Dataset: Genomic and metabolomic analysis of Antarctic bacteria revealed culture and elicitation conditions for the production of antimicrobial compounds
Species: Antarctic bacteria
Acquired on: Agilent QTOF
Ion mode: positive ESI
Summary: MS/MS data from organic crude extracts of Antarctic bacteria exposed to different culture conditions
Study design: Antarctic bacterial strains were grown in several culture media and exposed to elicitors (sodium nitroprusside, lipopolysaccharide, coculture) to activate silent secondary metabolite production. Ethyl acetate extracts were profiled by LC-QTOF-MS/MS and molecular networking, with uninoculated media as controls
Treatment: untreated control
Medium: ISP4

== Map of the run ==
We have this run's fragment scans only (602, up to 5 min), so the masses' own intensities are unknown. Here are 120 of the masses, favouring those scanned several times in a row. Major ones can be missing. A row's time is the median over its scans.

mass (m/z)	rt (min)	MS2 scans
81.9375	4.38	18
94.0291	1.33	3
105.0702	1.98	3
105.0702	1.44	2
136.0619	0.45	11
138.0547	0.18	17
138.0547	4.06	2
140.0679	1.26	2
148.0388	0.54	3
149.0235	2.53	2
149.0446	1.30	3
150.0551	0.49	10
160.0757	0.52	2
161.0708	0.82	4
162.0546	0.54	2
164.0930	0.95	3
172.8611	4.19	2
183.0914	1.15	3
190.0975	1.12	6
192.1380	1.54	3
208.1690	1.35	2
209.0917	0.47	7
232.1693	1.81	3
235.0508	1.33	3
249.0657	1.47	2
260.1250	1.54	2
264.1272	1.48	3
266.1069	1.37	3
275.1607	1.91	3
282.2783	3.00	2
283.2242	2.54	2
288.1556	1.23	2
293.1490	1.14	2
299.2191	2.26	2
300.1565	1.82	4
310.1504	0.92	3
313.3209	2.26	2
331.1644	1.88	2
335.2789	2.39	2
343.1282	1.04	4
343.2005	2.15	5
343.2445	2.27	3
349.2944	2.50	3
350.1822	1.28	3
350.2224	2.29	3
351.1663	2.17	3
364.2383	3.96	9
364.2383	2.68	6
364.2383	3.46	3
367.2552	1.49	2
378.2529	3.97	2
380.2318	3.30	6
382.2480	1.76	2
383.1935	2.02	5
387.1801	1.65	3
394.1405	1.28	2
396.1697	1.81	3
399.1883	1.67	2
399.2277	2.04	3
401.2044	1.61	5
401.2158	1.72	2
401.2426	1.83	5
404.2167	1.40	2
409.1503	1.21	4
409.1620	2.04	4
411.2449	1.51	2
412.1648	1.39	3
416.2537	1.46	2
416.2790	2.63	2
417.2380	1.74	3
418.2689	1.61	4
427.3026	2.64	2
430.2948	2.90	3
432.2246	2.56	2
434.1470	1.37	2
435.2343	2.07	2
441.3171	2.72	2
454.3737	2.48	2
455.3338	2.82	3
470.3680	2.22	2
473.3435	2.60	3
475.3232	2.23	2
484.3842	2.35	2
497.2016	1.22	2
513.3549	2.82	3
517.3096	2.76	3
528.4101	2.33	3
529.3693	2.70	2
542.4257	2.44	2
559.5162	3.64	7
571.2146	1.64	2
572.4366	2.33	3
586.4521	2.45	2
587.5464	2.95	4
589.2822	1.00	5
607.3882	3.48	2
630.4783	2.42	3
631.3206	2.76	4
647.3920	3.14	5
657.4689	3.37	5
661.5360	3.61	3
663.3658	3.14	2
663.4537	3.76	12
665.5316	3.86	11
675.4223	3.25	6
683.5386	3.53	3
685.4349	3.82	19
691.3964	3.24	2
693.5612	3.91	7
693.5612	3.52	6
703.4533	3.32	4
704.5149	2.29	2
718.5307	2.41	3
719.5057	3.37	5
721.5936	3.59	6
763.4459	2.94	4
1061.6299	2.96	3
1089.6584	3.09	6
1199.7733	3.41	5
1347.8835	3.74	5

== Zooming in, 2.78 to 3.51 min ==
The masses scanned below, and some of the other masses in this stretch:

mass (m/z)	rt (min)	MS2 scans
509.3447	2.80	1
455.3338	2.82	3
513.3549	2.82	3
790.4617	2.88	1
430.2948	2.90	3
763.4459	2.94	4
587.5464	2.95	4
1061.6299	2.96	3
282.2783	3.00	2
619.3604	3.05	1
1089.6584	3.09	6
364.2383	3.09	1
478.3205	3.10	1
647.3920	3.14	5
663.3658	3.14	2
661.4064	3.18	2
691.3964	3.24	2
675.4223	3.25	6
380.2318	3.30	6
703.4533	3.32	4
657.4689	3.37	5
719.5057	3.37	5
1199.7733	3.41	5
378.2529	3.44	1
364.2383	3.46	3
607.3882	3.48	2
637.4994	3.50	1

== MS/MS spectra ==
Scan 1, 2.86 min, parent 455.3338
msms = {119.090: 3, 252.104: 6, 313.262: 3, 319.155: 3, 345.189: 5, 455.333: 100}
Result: Best ion formula, uncertain: C24H48NaO6+. This scan alone may not settle the call.

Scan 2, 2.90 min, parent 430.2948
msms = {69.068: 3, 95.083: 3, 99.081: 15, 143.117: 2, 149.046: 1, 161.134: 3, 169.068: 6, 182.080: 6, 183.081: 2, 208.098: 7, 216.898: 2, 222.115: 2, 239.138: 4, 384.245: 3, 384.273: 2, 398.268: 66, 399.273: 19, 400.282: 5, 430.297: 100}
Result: Ion C26H40NO4+, likely [M+H]+ of C26H39NO4; structure open. Likely class: Prenol lipids.
Structure candidates for C26H39NO4 [M+H]+, most likely first: Piericidin B, CC=C(C)C(OC)C(C)C=C(C)C=CCC(C)=CCc1nc(OC)c(OC)c(O)c1C: 40%; other: 60%
Peak assignments: 69.068 = C5H9+; 99.081 = C6H11O+; 182.080 = C9H12NO3+; 208.098 = C11H14NO3+; 398.268 = C25H36NO3+; 400.282 = C25H38NO3+; 430.297 = C26H40NO4+ precursor

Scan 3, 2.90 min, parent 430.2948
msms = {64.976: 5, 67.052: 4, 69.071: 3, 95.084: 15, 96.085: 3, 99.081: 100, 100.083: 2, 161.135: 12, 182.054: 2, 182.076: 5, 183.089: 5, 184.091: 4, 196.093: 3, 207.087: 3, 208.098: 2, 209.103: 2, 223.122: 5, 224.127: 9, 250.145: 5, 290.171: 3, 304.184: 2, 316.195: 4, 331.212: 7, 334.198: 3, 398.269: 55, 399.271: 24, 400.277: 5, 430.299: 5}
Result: Ion C26H40NO4+, likely [M+H]+ of C26H39NO4; structure open. Likely class: Prenol lipids.
Structure candidates for C26H39NO4 [M+H]+, most likely first: Piericidin B, CC=C(C)C(OC)C(C)C=C(C)C=CCC(C)=CCc1nc(OC)c(OC)c(O)c1C: 40%; other: 60%
Peak assignments: 95.084 = C7H11+; 99.081 = C6H11O+; 224.127 = C12H18NO3+; 250.145 = C14H20NO3+; 398.269 = C25H36NO3+; 430.299 = C26H40NO4+ precursor

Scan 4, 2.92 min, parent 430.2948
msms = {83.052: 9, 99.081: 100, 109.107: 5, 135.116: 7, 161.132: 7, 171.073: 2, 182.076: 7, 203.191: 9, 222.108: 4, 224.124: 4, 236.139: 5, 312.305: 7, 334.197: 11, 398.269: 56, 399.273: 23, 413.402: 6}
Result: Ion C26H40NO4+, likely [M+H]+ of C26H39NO4; structure open. Likely class: Prenol lipids.
Structure candidates for C26H39NO4 [M+H]+, most likely first: Piericidin B, CC=C(C)C(OC)C(C)C=C(C)C=CCC(C)=CCc1nc(OC)c(OC)c(O)c1C: 40%; other: 60%
Peak assignments: 99.081 = C6H11O+; 135.116 = C10H15+; 161.132 = C12H17+; 334.197 = C19H28NO4+; 398.269 = C25H36NO3+

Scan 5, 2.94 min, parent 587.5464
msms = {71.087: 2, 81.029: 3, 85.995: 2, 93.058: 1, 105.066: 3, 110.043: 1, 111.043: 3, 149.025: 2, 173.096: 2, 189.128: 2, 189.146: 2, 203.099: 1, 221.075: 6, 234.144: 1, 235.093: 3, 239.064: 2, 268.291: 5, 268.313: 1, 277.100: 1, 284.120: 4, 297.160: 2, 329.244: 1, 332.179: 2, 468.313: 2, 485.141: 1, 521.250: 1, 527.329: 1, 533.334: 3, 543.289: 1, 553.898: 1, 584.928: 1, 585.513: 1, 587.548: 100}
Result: Best ion formula, uncertain: C36H72N2NaO2+. Another ion of the same compound would help confirm this.

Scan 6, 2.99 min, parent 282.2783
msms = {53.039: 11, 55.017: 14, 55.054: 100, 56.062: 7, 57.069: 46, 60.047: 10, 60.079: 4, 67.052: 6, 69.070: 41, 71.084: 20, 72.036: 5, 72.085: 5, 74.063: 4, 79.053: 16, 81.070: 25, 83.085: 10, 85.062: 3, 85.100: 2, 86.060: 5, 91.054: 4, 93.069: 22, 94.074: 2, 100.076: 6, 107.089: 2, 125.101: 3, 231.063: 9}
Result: Ion formula C18H36NO+; adduct and structure open. Likely class: Fatty Acyls.
Peak assignments: 53.039 = C4H5+; 55.017 = C3H3O+; 55.054 = C4H7+; 57.069 = C4H9+; 60.079 = C3H10N+; 69.070 = C5H9+; 71.084 = C5H11+; 79.053 = C6H7+; 81.070 = C6H9+; 83.085 = C6H11+; 86.060 = C4H8NO+; 93.069 = C7H9+; 100.076 = C5H10NO+

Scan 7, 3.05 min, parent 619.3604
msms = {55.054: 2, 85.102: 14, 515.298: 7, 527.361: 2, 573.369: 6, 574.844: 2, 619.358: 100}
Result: Small ions: 85.102 C6H13+, 55.054 C4H7+. Formula: undetermined. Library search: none.

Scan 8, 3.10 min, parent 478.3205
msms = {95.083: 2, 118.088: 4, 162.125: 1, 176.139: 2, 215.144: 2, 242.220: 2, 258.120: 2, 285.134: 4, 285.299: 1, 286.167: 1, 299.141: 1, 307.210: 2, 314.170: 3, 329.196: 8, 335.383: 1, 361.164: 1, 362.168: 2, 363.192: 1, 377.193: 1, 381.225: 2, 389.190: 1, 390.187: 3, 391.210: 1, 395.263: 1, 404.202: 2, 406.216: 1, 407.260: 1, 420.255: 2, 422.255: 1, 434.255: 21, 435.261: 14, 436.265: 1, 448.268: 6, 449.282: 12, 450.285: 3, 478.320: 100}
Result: Ion C33H40N3+, likely [M+H]+ of C33H39N3; structure open. This scan alone may not settle the call.
Structure candidates, most likely first: CCN=C1C=CC(=C(c2ccc(N(CC)CC)cc2)c2ccc(N(CC)CC)cc2)c2ccccc21 as [M+H]+: 34%; cascade blue, CCNc1cc(C(=C2C=CC(=[N+](CC)CC)C=C2)c2ccc(N(CC)CC)cc2)cc2ccccc12 as [M]+: 12%; other: 54%
Peak assignments: 422.255 = C29H32N3+; 434.255 = C30H32N3+; 478.320 = C33H40N3+ precursor

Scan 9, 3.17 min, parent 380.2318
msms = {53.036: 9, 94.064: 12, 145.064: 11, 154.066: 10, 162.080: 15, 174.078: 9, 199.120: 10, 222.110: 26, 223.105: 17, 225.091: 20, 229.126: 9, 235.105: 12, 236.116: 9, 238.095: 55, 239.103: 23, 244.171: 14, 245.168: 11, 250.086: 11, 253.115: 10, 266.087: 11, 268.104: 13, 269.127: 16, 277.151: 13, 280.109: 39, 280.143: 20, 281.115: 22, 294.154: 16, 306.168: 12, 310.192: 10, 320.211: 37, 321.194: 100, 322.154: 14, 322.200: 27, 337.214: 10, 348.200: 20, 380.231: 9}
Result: Ion C23H30N3O2+, likely [M+H]+ of C23H29N3O2; structure open. This scan alone may not settle the call.
Peak assignments: 94.064 = C6H8N+; 145.064 = C10H9O+; 154.066 = C11H8N+; 225.091 = C15H13O2+; 236.116 = C15H14N3+; 238.095 = C14H12N3O+; 244.171 = C16H22NO+; 250.086 = C16H12NO2+; 269.127 = C16H17N2O2+; 280.109 = C16H14N3O2+; 280.143 = C17H18N3O+; 310.192 = C19H24N3O+; 320.211 = C21H26N3+; 321.194 = C21H25N2O+; 322.154 = C19H20N3O2+; 380.231 = C23H30N3O2+ precursor

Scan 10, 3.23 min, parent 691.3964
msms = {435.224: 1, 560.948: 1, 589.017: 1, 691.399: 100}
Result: Best ion formula, uncertain: C40H60KO7+. Another ion of the same compound would help confirm this.

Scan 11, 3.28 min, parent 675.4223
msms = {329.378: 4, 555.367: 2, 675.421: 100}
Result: Best ion formula, uncertain: C40H60NaO7+. This scan alone may not settle the call.

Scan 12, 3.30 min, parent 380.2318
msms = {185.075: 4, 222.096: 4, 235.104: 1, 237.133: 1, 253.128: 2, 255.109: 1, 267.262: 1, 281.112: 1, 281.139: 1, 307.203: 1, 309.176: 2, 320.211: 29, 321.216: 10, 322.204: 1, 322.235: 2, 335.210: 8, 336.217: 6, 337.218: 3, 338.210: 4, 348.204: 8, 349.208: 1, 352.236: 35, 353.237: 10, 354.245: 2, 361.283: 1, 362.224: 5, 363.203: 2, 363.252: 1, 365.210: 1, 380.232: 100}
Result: Ion C23H30N3O2+, likely [M+H]+ of C23H29N3O2; structure open.
Peak assignments: 320.211 = C21H26N3+; 335.210 = C22H27N2O+; 338.210 = C22H28NO2+; 348.204 = C22H26N3O+; 352.236 = C22H30N3O+; 362.224 = C23H28N3O+; 363.203 = C23H27N2O2+; 380.232 = C23H30N3O2+ precursor

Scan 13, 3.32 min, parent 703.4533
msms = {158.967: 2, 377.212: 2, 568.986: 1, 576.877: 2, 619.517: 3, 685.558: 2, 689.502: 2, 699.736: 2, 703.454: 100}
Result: Best ion formula, uncertain: C42H64NaO7+. This scan alone may not settle the call.

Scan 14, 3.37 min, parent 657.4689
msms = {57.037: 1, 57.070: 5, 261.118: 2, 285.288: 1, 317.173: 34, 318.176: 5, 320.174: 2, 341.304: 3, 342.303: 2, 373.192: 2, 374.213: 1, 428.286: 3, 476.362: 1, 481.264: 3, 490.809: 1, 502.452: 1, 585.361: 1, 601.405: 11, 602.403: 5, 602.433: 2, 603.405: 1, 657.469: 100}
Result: Neutral losses: C4H8 to 601.405. Small ions: 57.070 C4H9+. Formula: undetermined. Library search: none.

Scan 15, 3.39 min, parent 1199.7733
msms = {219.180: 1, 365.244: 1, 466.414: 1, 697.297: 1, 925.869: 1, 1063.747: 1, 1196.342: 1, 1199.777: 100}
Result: Likely Antioxidant 1010, CC(C)(C)c1cc(CCC(=O)OCC(COC(=O)CCc2cc(C(C)(C)C)c(O)c(C(C)(C)C)c2)(COC(=O)CCc2cc(C(C)(C)C)c(O)c(C(C)(C)C)c2)COC(=O)CCc2cc(C(C)(C)C)c(O)c(C(C)(C)C)c2)cc(C(C)(C)C)c1O (C73H108O12, [M+Na]+). This scan alone may not settle the call.
Structure candidates for C73H108O12 [M+Na]+, most likely first: Antioxidant 1010, CC(C)(C)c1cc(CCC(=O)OCC(COC(=O)CCc2cc(C(C)(C)C)c(O)c(C(C)(C)C)c2)(COC(=O)CCc2cc(C(C)(C)C)c(O)c(C(C)(C)C)c2)COC(=O)CCc2cc(C(C)(C)C)c(O)c(C(C)(C)C)c2)cc(C(C)(C)C)c1O: 89%; other: 11%

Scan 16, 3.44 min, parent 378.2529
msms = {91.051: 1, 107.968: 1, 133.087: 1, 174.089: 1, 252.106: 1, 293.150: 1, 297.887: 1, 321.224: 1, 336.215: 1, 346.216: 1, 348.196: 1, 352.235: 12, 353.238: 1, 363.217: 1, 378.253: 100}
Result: Best ion formula, uncertain: C24H32N3O+. This scan alone may not settle the call.
Structure candidates for C24H31N3O [M+H]+, most likely first: CCCCCCC1CCCC2=NC(=Cc3[nH]c(-c4ccc[nH]4)cc3OC)C=C21: 11%; other: 89%
Peak assignments: 174.089 = C11H12NO+; 352.235 = C22H30N3O+; 378.253 = C24H32N3O+ precursor

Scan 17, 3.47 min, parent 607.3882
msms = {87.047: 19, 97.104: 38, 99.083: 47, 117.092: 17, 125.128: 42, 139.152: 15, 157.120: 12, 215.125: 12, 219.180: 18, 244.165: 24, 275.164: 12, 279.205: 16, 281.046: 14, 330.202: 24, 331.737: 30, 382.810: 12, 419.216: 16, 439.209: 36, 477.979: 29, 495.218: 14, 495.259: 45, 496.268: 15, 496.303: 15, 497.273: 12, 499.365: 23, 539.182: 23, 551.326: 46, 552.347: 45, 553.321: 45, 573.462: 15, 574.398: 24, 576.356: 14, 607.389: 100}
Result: Best ion formula, uncertain: C38H56O4P+. This scan alone may not settle the call.

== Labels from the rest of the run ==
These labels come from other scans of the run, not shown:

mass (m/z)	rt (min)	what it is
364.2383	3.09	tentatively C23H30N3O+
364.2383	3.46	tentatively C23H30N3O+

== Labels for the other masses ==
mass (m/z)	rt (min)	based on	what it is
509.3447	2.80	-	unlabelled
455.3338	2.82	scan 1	tentatively C24H48NaO6+
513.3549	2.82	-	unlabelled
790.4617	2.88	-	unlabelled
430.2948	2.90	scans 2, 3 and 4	probably C26H39NO4 [M+H]+
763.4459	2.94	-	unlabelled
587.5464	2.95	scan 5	tentatively C36H72N2NaO2+
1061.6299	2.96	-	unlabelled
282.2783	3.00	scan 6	C18H36NO+
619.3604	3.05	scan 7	unlabelled
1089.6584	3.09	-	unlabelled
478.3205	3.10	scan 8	probably C33H39N3 [M+H]+
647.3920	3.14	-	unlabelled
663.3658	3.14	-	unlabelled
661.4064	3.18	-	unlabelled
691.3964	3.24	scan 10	tentatively C40H60KO7+
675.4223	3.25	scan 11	tentatively C40H60NaO7+
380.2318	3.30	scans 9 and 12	probably C23H29N3O2 [M+H]+
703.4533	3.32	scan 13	tentatively C42H64NaO7+
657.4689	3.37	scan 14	unlabelled
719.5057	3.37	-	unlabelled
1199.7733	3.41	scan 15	likely Antioxidant 1010, C73H108O12 [M+Na]+, usually a lab contaminant
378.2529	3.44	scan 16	tentatively C24H32N3O+
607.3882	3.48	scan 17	tentatively C38H56O4P+
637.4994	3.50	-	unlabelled